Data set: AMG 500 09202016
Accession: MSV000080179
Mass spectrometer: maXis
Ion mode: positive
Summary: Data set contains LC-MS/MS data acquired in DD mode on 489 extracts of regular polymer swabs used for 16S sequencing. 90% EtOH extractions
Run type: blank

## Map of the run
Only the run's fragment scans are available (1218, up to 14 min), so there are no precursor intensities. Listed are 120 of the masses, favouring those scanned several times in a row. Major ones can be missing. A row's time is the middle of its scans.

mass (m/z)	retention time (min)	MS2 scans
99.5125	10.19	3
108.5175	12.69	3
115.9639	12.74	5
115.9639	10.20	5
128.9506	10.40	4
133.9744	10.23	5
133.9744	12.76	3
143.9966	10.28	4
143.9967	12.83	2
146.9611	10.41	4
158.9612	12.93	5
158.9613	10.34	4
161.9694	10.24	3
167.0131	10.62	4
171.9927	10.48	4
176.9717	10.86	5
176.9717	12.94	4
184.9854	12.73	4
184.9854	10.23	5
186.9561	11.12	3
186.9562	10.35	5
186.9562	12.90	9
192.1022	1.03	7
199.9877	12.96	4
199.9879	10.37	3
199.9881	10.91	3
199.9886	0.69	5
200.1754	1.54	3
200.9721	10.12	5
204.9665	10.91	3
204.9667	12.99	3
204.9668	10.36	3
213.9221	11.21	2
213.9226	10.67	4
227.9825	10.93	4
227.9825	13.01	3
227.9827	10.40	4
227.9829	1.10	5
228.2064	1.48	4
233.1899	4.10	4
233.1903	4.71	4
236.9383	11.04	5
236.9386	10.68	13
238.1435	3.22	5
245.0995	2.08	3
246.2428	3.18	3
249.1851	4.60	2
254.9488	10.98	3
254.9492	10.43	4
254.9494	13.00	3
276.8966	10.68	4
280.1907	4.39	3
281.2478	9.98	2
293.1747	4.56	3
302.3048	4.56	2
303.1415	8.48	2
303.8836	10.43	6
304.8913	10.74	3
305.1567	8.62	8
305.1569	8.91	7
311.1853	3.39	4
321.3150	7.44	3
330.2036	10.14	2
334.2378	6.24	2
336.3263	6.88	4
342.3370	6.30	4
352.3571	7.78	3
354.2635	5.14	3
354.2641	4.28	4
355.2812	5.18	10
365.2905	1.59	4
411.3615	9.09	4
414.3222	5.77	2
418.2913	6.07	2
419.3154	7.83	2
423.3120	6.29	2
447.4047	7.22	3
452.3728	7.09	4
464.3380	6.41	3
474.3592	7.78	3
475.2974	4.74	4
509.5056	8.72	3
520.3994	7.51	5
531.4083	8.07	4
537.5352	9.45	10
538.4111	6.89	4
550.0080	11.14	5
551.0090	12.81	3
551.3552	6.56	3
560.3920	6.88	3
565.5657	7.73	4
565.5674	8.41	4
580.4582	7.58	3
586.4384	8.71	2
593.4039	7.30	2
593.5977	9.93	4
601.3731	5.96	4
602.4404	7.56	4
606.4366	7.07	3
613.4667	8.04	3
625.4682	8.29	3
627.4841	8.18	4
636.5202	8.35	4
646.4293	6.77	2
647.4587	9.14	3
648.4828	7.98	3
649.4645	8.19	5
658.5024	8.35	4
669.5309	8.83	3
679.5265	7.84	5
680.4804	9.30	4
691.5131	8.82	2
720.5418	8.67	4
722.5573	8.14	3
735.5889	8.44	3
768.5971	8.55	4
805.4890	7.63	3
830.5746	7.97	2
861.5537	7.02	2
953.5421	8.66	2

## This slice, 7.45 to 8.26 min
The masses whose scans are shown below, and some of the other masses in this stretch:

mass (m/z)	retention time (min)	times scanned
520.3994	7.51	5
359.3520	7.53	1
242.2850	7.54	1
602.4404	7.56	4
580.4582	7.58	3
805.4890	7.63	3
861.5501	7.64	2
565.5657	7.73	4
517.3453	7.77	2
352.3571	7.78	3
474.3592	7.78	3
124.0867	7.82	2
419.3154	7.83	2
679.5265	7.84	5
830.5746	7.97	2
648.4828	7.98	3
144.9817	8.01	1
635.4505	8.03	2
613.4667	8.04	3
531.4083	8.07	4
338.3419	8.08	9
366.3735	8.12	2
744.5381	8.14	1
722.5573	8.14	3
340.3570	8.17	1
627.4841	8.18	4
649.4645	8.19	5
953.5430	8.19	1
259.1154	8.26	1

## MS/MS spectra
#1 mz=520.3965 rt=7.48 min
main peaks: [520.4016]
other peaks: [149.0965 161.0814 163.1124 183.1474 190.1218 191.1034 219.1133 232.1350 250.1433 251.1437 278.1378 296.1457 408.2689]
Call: Formula candidates: C26H54N3O7+, score 0.10.

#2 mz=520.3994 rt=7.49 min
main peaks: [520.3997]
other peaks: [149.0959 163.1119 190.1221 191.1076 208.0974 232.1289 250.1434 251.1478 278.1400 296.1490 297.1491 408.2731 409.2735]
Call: Best ion formula, uncertain: C28H58NO5S+. A better scan would help confirm this.

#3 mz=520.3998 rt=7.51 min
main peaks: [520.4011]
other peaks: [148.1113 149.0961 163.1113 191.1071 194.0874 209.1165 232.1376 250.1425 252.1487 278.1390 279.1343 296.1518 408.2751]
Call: Best ion formula, uncertain: C28H58NO5S+. A better scan would help confirm this.

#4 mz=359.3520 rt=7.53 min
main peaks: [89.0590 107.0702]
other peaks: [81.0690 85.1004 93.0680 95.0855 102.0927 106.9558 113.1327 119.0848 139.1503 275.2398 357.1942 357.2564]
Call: Ion C22H47O3+, likely [M+H]+ of C22H46O3; structure open.
Assigned peaks: 113.1327 C8H17+; 107.0702 C4H11O3+; 95.0855 C7H11+; 85.1004 C6H13+; 81.0690 C6H9+
Candidates for C22H46O3 [M+H]+, with the chance of each: 2-(2-octadecoxyethoxy)ethanol, CCCCCCCCCCCCCCCCCCOCCOCCO: 51%; 2-[2-(16-methylheptadecoxy)ethoxy]ethanol, CC(C)CCCCCCCCCCCCCCCOCCOCCO: 4%; 2-methoxy-3-octadecoxypropan-1-ol, CCCCCCCCCCCCCCCCCCOCC(CO)OC: 4%; something else: 41%

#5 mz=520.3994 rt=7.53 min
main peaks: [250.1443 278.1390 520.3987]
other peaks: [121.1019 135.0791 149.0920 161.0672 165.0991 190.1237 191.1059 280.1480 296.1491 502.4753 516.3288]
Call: Best ion formula, uncertain: C28H58NO5S+. A better scan would help confirm this.

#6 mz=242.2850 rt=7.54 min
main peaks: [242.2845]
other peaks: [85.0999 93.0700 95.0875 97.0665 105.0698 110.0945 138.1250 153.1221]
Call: Ion formula C16H36N+; adduct and structure open.

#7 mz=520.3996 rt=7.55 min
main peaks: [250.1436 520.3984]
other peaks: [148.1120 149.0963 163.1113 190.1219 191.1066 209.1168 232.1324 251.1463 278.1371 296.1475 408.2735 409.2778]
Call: Best ion formula, uncertain: C28H58NO5S+. A better scan would help confirm this.

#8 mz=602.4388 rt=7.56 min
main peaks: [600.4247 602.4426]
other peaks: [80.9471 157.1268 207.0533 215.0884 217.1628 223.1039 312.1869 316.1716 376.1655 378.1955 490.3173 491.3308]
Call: Best ion formula, uncertain: C34H61NNaO6+.

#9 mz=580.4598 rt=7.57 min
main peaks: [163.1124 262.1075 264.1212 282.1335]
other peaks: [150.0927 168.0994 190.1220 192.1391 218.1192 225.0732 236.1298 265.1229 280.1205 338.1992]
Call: Not annotated.

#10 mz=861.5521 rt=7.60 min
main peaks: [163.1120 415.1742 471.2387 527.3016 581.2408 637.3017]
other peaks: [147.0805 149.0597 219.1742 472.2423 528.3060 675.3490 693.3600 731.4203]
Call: Not annotated.

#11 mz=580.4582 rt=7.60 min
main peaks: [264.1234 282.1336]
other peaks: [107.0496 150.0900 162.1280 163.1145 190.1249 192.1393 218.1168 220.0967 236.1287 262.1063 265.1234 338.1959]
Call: No annotation.

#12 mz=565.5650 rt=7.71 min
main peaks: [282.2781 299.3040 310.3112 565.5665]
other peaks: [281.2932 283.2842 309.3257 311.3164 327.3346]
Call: [M+H]+ of C36H72N2O2; probably N-[2-(hexadecanoylamino)ethyl]octadecanamide, CCCCCCCCCCCCCCCCCC(=O)NCCNC(=O)CCCCCCCCCCCCCCC or a near isomer.
Assigned peaks: 565.5665 precursor; 327.3346 C20H43N2O+; 310.3112 C20H40NO+; 309.3257 C20H41N2+; 299.3040 C18H39N2O+; 282.2781 C18H36NO+; 281.2932 C18H37N2+

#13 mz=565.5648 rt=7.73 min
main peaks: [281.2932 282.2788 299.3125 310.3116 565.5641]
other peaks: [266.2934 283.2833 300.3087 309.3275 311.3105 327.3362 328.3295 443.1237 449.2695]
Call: [M+H]+ of C36H72N2O2; probably N-[2-(hexadecanoylamino)ethyl]octadecanamide, CCCCCCCCCCCCCCCCCC(=O)NCCNC(=O)CCCCCCCCCCCCCCC or a near isomer.
Assigned peaks: 565.5641 precursor; 327.3362 C20H43N2O+; 310.3116 C20H40NO+; 309.3275 C20H41N2+; 282.2788 C18H36NO+; 281.2932 C18H37N2+

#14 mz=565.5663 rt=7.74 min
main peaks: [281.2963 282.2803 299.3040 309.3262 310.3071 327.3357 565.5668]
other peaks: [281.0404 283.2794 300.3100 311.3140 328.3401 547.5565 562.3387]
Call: [M+H]+ of C36H72N2O2; probably N-[2-(hexadecanoylamino)ethyl]octadecanamide, CCCCCCCCCCCCCCCCCC(=O)NCCNC(=O)CCCCCCCCCCCCCCC or a near isomer. A better scan would help confirm this.
Assigned peaks: 565.5668 precursor; 547.5565 C36H71N2O+ (H2O lost); 327.3357 C20H43N2O+; 309.3262 C20H41N2+; 299.3040 C18H39N2O+; 282.2803 C18H36NO+; 281.2963 C18H37N2+

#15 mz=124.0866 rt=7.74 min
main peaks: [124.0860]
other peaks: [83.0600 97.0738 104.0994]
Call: Ion C6H10N3+, likely [M+H]+ of C6H9N3; structure open.

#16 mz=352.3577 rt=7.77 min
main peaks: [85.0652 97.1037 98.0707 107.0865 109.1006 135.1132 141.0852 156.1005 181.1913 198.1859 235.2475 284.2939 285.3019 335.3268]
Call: Neutral losses: C5H8 to 284.2939.

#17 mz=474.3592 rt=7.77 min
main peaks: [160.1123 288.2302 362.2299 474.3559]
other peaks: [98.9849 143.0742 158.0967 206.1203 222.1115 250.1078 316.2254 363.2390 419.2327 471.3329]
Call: Best ion formula, uncertain: C29H48NO4+. Likely class: Piperidines.
Assigned peaks: 474.3559 precursor; 363.2390 C21H33NO4+•; 362.2299 C21H32NO4+; 316.2254 C20H30NO2+; 288.2302 C19H30NO+; 250.1078 C13H16NO4+; 222.1115 C12H16NO3+; 160.1123 C11H14N+; 158.0967 C11H12N+

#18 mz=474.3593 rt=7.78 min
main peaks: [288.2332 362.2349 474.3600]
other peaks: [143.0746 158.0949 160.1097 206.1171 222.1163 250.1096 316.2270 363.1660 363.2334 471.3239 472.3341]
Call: Best ion formula, uncertain: C29H48NO4+. A better scan would help confirm this.

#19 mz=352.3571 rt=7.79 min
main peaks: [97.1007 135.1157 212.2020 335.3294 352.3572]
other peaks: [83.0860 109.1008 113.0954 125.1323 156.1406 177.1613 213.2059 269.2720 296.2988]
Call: Best ion formula, uncertain: C23H46NO+.
Assigned peaks: 352.3572 precursor; 335.3294 C23H43O+ (NH3 lost); 212.2020 C13H26NO+; 135.1157 C10H15+; 125.1323 C9H17+; 113.0954 C7H13O+; 109.1008 C8H13+; 97.1007 C7H13+; 83.0860 C6H11+

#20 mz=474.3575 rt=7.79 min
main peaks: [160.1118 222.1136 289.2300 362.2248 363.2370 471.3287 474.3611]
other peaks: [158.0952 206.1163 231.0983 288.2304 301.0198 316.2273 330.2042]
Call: No annotation.

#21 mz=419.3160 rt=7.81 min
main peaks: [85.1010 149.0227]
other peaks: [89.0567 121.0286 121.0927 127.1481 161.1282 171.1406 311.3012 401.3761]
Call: Ion C26H43O4+, likely [M+H]+ of C26H42O4; structure open. A better scan would help confirm this.
Assigned peaks: 149.0227 C8H5O3+; 127.1481 C9H19+; 121.0286 C7H5O2+; 85.1010 C6H13+
Candidates for C26H42O4 [M+H]+, with the chance of each: Diisononyl phthalate, CC(C)CCCCCCOC(=O)c1ccccc1C(=O)OCCCCCCC(C)C: 26%; Octyl decyl phthalate, CCCCCCCCCCOC(=O)c1ccccc1C(=O)OCCCCCCCC: 5%; Dinonyl phthalate, CCCCCCCCCOC(=O)c1ccccc1C(=O)OCCCCCCCCC: 4%; something else: 65%

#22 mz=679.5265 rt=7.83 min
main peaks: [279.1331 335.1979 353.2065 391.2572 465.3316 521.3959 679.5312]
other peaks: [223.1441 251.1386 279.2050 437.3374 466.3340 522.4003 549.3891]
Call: Ion C42H72NaO5+, likely [M+Na]+ of C42H72O5; structure open. Likely class: Steroids and steroid derivatives. This ion alone may not settle the call.
Assigned peaks: 679.5312 precursor; 549.3891 C34H54NaO4+; 521.3959 C33H54NaO3+; 465.3316 C29H46NaO3+; 437.3374 C28H46NaO2+; 353.2065 C21H30NaO3+; 251.1386 C16H20NaO+

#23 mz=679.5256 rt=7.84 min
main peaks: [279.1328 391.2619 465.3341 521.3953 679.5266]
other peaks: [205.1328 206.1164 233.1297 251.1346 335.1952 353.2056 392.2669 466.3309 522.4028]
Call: Ion C42H72NaO5+, likely [M+Na]+ of C42H72O5; structure open. Likely class: Steroids and steroid derivatives. This ion alone may not settle the call.
Assigned peaks: 679.5266 precursor; 522.4028 C33H55NaO3+•; 521.3953 C33H54NaO3+; 465.3341 C29H46NaO3+; 391.2619 C25H36NaO2+

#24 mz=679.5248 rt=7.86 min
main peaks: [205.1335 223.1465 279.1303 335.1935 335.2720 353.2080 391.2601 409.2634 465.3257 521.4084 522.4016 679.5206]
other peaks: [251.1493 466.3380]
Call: Best ion formula, uncertain: C42H72NaO5+. This ion alone may not settle the call. Much of the strong signal is not assigned to this ion.

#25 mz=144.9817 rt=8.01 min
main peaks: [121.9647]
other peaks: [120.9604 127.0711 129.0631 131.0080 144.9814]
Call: Best ion formula, uncertain: C2H7ClO3P+. Much of the strong signal is not assigned to this ion.

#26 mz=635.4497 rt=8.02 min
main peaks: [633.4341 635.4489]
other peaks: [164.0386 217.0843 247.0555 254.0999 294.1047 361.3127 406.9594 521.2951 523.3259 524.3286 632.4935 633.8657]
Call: Best ion formula, uncertain: C35H64NaO8+. This ion alone may not settle the call.

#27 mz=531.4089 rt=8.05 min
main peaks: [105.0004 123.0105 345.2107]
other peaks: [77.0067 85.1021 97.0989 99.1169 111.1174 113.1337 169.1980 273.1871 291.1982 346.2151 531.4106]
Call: C30H58O5S, [M+H]+, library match (level 2). SMILES CCCCCCCCCCCCOC(=O)CCSCCC(=O)OCCCCCCC(O)CCCCC Branching and double-bond position are not determined by this spectrum. (Organic acids and derivatives / Carboxylic acids and derivatives).
Assigned peaks: 531.4106 precursor; 345.2107 C18H33O4S+; 291.1982 C15H31O3S+; 273.1871 C15H29O2S+; 123.0105 C3H7O3S+; 111.1174 C8H15+; 105.0004 C3H5O2S+; 99.1169 C7H15+; 85.1021 C6H13+

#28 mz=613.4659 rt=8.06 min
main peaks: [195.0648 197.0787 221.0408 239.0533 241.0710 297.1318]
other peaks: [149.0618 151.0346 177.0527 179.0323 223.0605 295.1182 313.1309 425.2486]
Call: Ion C35H65O8+, likely [M+H]+ of C35H64O8; structure open.
Assigned peaks: 297.1318 C15H21O6+; 295.1182 C15H19O6+; 241.0710 C11H13O6+; 239.0533 C11H11O6+; 223.0605 C11H11O5+; 195.0648 C10H11O4+

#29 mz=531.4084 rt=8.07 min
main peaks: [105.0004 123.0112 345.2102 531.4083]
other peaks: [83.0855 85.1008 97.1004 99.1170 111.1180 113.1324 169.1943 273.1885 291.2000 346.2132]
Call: Level 2: C30H58O5S | [M+H]+ | C(CCC)CC(O)CCCCCCOC(=O)CCSCCC(=O)OCCCCCCCCCCCC The spectrum does not place double bonds or branches.
Assigned peaks: 531.4083 precursor; 345.2102 C18H33O4S+; 291.2000 C15H31O3S+; 273.1885 C15H29O2S+; 169.1943 C12H25+; 123.0112 C3H7O3S+; 113.1324 C8H17+; 105.0004 C3H5O2S+; 99.1170 C7H15+; 97.1004 C7H13+; 85.1008 C6H13+; 83.0855 C6H11+

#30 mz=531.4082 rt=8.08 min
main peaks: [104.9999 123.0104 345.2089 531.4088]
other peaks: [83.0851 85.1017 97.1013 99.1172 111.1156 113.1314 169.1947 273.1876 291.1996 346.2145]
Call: C30H58O5S, [M+H]+, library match (level 2). SMILES C(CCCC)CCCCCCCOC(=O)CCSCCC(=O)OCCCCCCC(O)CCCCC Chain isomers are possible. Compound class: Organic acids and derivatives / Carboxylic acids and derivatives.
Assigned peaks: 531.4088 precursor; 345.2089 C18H33O4S+; 291.1996 C15H31O3S+; 273.1876 C15H29O2S+; 169.1947 C12H25+; 123.0104 C3H7O3S+; 113.1314 C8H17+; 111.1156 C8H15+; 104.9999 C3H5O2S+; 99.1172 C7H15+; 97.1013 C7H13+; 85.1017 C6H13+; 83.0851 C6H11+

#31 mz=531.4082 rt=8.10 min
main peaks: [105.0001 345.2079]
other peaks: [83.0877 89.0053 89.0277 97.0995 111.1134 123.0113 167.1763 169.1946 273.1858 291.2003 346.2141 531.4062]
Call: [M+H]+ of C30H58O5S; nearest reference CCCCCCCCCCCCOC(=O)CCSCCC(=O)OCCCCCCC(O)CCCCC, or a close isomer. Chain isomers are possible. Class: Organic acids and derivatives / Carboxylic acids and derivatives.
Assigned peaks: 531.4062 precursor; 345.2079 C18H33O4S+; 291.2003 C15H31O3S+; 273.1858 C18H25O2+; 169.1946 C12H25+; 123.0113 C3H7O3S+; 105.0001 C3H5O2S+; 89.0053 C3H5OS+

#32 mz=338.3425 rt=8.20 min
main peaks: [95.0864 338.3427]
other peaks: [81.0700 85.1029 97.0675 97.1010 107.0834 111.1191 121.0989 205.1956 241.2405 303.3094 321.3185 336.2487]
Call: Probably FA 22:1 amide, C22H43NO, as [M+H]+.

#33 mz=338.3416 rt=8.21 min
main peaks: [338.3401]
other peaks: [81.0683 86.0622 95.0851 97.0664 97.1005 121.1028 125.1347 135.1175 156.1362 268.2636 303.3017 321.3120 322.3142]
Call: Ion formula C22H44NO+; adduct and structure open. A better scan would help confirm this.

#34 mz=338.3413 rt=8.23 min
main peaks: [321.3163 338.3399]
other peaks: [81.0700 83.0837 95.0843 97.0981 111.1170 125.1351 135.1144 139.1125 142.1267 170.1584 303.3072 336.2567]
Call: Ion formula C22H44NO+; adduct and structure open.

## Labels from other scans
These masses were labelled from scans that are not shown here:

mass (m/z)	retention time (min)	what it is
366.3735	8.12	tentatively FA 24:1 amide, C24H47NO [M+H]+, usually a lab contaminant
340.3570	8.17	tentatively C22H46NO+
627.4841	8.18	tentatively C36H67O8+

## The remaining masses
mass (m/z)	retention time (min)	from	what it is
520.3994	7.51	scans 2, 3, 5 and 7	tentatively C28H58NO5S+
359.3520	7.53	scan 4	probably C22H46O3 [M+H]+
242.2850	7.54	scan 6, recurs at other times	probably C16H36N+ (perhaps background, or a peak's tail)
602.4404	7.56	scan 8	tentatively C34H61NNaO6+
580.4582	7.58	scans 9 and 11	not assigned
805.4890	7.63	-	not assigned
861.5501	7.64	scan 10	not assigned
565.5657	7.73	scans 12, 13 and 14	likely N-[2-(hexadecanoylamino)ethyl]octadecanamide or an isomer, C36H72N2O2 [M+H]+, usually a lab contaminant
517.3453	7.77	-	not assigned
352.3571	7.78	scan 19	tentatively C23H46NO+
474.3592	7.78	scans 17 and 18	tentatively C29H48NO4+
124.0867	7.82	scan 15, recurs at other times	probably C6H9N3 [M+H]+ (perhaps background, or a peak's tail)
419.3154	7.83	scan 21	probably C26H42O4 [M+H]+
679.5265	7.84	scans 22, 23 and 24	probably C42H72O5 [M+Na]+
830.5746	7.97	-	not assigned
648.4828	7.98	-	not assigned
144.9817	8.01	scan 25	tentatively C2H7ClO3P+ (the spectrum may be mixed)
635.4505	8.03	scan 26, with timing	probably [M+Na]+ of the molecule that gives 613.4667 (C35H64O8)
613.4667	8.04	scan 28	probably C35H64O8 [M+H]+
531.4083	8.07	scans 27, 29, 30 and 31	putatively CCCCCCCCCCCCOC(=O)CCSCCC(=O)OCCCCCCC(O)CCCCC or an isomer, C30H58O5S [M+H]+, usually a lab contaminant
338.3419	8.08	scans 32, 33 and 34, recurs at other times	likely FA 22:1 amide, C22H43NO [M+H]+, usually a lab contaminant (perhaps background, or a peak's tail)
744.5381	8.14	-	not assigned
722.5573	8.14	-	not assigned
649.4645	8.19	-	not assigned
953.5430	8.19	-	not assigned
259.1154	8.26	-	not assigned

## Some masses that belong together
- At 8.04 min, 2 masses probably come from one molecule, C35H64O8: 613.4667 [M+H]+ and 635.4505 [M+Na]+.